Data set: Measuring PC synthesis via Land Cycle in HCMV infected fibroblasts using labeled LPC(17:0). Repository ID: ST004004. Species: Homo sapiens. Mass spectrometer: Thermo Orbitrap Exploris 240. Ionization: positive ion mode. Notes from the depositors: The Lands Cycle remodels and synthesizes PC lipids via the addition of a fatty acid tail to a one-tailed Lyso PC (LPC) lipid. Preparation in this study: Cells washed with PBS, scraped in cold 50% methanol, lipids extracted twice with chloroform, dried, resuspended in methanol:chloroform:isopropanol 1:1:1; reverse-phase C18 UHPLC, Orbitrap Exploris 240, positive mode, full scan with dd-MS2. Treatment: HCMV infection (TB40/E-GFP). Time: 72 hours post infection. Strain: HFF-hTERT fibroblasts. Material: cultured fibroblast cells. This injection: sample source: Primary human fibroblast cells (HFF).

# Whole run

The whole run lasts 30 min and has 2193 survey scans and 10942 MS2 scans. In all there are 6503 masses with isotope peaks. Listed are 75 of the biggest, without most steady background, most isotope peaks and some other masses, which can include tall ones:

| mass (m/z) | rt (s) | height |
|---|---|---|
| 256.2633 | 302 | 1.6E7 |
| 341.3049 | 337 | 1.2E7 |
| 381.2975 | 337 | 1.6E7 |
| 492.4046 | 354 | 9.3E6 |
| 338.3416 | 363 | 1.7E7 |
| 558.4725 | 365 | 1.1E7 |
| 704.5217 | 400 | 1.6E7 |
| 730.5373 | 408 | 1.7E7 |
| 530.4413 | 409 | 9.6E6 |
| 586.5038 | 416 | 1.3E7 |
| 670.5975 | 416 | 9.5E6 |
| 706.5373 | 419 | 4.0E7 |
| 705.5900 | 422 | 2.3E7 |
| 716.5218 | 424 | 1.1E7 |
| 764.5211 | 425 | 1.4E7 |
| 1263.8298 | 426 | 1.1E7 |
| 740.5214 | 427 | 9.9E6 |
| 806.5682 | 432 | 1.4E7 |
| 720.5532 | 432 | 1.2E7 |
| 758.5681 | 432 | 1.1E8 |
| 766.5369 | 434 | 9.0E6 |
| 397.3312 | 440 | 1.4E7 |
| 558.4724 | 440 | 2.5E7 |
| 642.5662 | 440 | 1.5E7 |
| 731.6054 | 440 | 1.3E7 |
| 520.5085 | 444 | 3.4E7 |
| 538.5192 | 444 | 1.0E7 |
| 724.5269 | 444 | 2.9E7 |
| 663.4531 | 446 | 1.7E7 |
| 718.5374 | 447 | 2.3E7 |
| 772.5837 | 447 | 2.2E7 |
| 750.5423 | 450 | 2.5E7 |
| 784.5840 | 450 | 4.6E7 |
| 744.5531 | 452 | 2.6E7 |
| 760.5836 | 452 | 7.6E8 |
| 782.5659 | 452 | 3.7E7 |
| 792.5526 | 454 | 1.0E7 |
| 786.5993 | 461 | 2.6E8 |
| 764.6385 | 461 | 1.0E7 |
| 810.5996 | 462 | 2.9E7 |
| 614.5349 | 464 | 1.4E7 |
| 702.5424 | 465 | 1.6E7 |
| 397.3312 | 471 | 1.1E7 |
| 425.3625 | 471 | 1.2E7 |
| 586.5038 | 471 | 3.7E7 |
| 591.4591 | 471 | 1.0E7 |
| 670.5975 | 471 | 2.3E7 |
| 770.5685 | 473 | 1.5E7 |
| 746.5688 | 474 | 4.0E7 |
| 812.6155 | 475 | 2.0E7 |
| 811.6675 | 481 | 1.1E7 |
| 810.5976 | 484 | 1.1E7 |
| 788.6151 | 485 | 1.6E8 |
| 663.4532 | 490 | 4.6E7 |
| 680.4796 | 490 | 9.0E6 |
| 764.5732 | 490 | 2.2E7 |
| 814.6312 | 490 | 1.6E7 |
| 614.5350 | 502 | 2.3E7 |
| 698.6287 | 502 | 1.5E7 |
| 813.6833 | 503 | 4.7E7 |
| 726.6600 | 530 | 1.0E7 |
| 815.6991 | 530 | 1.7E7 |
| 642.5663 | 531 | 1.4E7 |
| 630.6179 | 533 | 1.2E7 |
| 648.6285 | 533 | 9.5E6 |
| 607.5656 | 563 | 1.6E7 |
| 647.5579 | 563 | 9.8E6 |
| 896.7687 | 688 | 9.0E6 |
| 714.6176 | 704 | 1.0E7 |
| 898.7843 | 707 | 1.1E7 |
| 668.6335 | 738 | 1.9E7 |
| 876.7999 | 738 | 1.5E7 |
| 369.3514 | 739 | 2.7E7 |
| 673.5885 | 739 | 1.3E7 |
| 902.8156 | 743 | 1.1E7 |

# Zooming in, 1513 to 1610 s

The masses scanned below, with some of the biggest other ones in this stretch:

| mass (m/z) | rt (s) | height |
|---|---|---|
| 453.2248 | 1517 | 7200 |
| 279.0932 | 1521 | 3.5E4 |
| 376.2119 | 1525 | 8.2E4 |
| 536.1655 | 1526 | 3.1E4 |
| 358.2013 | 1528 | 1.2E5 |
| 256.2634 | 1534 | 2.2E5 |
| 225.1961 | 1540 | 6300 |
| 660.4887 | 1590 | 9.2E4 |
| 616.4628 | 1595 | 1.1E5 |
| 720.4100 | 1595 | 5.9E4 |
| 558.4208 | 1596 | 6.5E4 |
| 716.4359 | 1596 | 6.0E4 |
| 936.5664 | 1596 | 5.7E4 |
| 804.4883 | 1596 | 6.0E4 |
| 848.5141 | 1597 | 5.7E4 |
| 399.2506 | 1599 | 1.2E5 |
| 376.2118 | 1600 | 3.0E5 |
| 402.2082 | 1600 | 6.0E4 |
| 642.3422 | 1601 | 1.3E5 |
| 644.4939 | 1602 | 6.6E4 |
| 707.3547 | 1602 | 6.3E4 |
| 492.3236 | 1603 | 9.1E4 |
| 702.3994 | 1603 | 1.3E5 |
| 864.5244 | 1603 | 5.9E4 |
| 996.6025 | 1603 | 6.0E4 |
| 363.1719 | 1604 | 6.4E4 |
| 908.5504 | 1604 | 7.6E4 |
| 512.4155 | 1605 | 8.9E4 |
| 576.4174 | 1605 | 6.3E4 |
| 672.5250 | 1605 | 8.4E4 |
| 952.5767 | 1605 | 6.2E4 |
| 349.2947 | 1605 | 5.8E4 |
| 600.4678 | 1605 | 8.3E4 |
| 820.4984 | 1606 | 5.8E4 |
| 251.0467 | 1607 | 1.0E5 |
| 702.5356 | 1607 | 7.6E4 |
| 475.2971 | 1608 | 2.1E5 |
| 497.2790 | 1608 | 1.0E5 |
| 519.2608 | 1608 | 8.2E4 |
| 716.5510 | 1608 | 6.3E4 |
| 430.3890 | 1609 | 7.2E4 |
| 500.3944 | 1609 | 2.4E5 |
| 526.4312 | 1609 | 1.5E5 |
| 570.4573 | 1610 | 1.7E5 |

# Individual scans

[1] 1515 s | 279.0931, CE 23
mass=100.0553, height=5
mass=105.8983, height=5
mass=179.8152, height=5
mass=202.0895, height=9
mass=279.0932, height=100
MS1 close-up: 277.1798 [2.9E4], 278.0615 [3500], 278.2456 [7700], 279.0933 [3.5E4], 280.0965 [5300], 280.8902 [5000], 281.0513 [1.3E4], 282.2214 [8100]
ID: Tentative composition C18H16OP+. A better scan would help confirm this.

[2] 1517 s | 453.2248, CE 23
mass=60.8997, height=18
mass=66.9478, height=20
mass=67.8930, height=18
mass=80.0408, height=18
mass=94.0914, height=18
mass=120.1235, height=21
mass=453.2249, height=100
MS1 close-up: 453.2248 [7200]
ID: Tentative composition C25H34NaO6+. A better scan would help confirm this. Some main peaks are unassigned, so the spectrum may be mixed.

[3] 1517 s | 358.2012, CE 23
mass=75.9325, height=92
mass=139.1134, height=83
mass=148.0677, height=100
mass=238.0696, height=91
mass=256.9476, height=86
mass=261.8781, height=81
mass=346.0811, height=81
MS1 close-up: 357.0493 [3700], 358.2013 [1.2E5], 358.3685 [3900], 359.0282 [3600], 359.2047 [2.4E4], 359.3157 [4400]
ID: Tentative composition C21H28NO4+. A better scan would help confirm this. Some main peaks are unassigned, so the spectrum may be mixed.

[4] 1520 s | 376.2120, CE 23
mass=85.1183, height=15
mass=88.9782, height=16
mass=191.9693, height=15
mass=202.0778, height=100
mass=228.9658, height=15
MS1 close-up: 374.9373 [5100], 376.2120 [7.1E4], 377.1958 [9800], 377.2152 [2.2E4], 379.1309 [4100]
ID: Ranked ion formulas (unconfirmed): C21H30NO5+ 0.20.

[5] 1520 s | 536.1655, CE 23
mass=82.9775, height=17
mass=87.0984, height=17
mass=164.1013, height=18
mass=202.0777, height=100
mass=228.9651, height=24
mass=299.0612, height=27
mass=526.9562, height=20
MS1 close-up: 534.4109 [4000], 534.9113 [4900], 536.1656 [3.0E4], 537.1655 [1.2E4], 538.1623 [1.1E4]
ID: Reads as siloxane background ion. A better scan would help confirm this.

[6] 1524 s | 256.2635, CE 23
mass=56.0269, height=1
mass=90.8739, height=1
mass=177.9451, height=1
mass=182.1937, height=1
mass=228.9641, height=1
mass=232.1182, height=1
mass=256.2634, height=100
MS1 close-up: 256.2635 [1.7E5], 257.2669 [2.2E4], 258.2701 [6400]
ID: Tentative composition C16H34NO+. This ion alone may not settle the call.

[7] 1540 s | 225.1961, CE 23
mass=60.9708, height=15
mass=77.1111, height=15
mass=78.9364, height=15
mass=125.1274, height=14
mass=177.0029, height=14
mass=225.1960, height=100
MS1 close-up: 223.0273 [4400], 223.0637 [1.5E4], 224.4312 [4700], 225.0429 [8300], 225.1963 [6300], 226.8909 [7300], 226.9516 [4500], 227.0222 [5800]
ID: Tentative composition C13H25N2O+. The spectrum may be mixed.

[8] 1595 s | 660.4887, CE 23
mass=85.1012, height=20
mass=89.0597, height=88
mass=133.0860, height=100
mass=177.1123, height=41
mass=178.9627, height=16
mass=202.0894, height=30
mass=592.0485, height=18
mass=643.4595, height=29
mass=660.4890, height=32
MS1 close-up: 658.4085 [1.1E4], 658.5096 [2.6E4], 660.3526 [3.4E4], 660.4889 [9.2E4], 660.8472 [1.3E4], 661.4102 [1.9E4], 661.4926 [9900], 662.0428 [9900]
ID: Ion C32H70NO12+, likely [M+NH4]+ of C32H66O12; structure open. Class: Organooxygen compounds.
Chance of each structure for C32H66O12 [M+NH4]+: 0.44 CCCCCCCCCCOCCOCCOCCOCCOCCOCCOCCOCCOCCOCCOCCO | 0.56 none of these
Peak formulas, by exact mass: 85.1012: C6H13+ | 89.0597: C4H9O2+ | 133.0860: C6H13O3+ | 177.1123: C8H17O4+ | 660.4890: precursor

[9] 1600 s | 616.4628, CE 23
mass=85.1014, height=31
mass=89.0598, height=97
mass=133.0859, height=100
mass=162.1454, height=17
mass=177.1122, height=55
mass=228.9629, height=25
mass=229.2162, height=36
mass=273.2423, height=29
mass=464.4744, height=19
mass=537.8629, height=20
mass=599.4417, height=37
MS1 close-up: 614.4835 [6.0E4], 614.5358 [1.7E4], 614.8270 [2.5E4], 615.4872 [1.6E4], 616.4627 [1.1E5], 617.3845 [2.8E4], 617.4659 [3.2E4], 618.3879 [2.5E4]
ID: Tentatively CCCCCCCCCCOCCOCCOCCOCCOCCOCCOCCOCCOCCOCCO or a related isomer (C30H62O11, [M+NH4]+). Class: Organooxygen compounds.
Peak formulas, by exact mass: 85.1014: C6H13+ | 89.0598: C4H9O2+ | 133.0859: C6H13O3+ | 177.1122: C8H17O4+ | 229.2162: C14H29O2+ | 273.2423: C16H33O3+

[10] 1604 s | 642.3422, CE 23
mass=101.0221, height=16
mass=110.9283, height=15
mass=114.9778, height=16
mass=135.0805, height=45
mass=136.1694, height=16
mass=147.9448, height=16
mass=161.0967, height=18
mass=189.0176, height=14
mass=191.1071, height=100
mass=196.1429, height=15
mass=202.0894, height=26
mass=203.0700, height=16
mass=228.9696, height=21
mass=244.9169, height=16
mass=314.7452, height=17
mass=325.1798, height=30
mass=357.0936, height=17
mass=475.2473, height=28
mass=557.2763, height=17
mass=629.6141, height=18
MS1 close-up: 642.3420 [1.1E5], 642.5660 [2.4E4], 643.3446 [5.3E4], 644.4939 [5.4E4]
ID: Ion C39H48NO7+, likely [M+NH4]+ of C39H44O7; structure open.
Chance of each structure for C39H44O7 [M+NH4]+: 0.46 CC(C)(c1ccc(OCC(O)COc2ccc(C(C)(C)c3ccc(OCC4CO4)cc3)cc2)cc1)c1ccc(OCC2CO2)cc1 | 0.14 CC(C)(c1ccc(OCC(O)COc2ccc(C(C)(C)c3ccc(C(O)C4CO4)cc3)cc2)cc1)c1ccc(OCC2CO2)cc1 | 0.03 CC(C)(c1ccc(OCC(O)COc2cccc(C(C)(C)c3ccc(OCC4CO4)cc3)c2)cc1)c1ccc(OCC2CO2)cc1 | 0.37 none of these
Peak formulas, by exact mass: 135.0805: C9H11O+ | 161.0967: C11H13O+ | 191.1071: C12H15O2+ | 203.0700: C12H11O3+ | 325.1798: C21H25O3+ | 475.2473: C30H35O5+ | 557.2763: C34H39NO6+•

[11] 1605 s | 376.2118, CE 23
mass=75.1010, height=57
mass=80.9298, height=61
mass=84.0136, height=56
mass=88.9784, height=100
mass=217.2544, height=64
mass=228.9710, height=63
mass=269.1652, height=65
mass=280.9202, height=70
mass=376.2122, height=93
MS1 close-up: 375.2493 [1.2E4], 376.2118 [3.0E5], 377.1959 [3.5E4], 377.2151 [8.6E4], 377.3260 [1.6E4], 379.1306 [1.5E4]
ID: Tentative composition C21H30NO5+. This ion alone may not settle the call. Some main peaks are unassigned, so the spectrum may be mixed.

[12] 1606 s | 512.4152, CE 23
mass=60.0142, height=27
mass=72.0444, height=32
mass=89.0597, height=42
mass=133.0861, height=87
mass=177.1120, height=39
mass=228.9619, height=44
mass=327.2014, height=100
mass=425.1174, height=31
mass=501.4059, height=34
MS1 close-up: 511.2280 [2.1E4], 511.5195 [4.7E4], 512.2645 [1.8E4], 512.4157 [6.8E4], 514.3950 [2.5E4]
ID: Composition C26H58NO8+; not identified further. Class: Organooxygen compounds.
Peak formulas, by exact mass: 89.0597: C4H9O2+ | 133.0861: C6H13O3+ | 177.1120: C8H17O4+ | 327.2014: C14H31O8+

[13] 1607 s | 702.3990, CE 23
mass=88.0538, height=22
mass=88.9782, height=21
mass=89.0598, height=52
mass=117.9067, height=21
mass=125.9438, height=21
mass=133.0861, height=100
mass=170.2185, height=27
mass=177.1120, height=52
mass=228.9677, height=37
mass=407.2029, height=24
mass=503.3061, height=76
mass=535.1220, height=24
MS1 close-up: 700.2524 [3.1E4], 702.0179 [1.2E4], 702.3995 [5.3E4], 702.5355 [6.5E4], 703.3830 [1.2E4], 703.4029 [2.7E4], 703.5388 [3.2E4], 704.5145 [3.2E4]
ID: Unassigned. The spectrum may be mixed.

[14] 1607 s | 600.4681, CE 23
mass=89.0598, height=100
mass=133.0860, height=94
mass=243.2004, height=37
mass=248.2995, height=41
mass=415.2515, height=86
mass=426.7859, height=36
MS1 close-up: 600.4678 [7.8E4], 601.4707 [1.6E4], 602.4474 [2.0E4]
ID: Composition C30H66NO10+; not identified further. A better scan would help confirm this.

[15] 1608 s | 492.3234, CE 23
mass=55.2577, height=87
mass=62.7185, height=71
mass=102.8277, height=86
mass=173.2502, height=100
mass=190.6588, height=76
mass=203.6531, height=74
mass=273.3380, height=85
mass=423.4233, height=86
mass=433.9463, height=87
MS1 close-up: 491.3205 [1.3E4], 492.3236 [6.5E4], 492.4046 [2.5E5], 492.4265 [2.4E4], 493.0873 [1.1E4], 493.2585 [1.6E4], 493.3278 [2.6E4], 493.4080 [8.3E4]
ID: Tentative composition C28H47NO4P+. This ion alone may not settle the call. Some main peaks are unassigned, so the spectrum may be mixed. The spectrum may be mixed.

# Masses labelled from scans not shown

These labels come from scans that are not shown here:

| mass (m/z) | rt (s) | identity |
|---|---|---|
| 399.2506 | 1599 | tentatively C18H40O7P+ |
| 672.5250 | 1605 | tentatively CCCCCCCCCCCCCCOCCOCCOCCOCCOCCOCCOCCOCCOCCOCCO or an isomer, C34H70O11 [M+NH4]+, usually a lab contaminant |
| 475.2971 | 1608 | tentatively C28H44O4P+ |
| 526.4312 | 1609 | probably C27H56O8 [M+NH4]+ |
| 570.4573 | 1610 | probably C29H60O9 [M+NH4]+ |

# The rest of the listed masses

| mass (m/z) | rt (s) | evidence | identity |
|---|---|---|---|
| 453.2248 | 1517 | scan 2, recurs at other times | tentatively C25H34NaO6+ (the spectrum may be mixed) (perhaps background, or a peak's tail) |
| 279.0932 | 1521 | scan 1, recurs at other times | tentatively C18H16OP+ (perhaps background, or a peak's tail) |
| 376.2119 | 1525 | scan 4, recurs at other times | unknown (perhaps background, or a peak's tail) |
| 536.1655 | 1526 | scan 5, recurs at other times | probably a siloxane background ion (perhaps background, or a peak's tail) |
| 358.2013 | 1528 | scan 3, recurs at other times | tentatively C21H28NO4+ (the spectrum may be mixed) (perhaps background, or a peak's tail) |
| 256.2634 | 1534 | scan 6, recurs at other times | tentatively C16H34NO+ (perhaps background, or a peak's tail) |
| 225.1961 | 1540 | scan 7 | tentatively C13H25N2O+ (the spectrum may be mixed) |
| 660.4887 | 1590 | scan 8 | probably C32H66O12 [M+NH4]+ |
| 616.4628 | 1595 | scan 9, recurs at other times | tentatively CCCCCCCCCCOCCOCCOCCOCCOCCOCCOCCOCCOCCOCCO or an isomer, C30H62O11 [M+NH4]+, usually a lab contaminant (perhaps background, or a peak's tail) |
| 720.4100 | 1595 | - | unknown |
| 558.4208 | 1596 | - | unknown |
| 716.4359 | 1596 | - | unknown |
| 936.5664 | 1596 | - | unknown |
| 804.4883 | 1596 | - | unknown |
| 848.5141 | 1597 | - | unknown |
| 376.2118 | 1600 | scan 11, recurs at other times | tentatively C21H30NO5+ (the spectrum may be mixed) (perhaps background, or a peak's tail) |
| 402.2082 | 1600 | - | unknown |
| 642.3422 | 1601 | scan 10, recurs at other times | probably C39H44O7 [M+NH4]+ (perhaps background, or a peak's tail) |
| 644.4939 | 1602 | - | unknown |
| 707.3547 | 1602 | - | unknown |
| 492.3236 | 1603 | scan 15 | tentatively C28H47NO4P+ (the spectrum may be mixed) |
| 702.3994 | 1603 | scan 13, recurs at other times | unknown (perhaps background, or a peak's tail) |
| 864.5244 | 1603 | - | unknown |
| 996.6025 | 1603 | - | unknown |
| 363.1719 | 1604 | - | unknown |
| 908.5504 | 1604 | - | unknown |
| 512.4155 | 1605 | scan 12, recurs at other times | C26H58NO8+ (perhaps background, or a peak's tail) |
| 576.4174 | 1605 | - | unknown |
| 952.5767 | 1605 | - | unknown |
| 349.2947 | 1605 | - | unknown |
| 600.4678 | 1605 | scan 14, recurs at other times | probably C30H66NO10+ (perhaps background, or a peak's tail) |
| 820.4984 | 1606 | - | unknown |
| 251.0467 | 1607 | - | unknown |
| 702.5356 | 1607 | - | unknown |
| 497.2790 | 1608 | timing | probably [M+Na]+ of the molecule that gives 475.2971 (tentatively C28H43O4P) |
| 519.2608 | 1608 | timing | probably [M+2Na-H]+ of the molecule that gives 475.2971 (tentatively C28H43O4P) |
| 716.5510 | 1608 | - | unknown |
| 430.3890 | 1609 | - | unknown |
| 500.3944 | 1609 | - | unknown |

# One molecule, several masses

- At 1608 s, 3 masses probably come from one molecule, C28H43O4P: 475.2971 [M+H]+, 497.2790 [M+Na]+ and 519.2608 [M+2Na-H]+.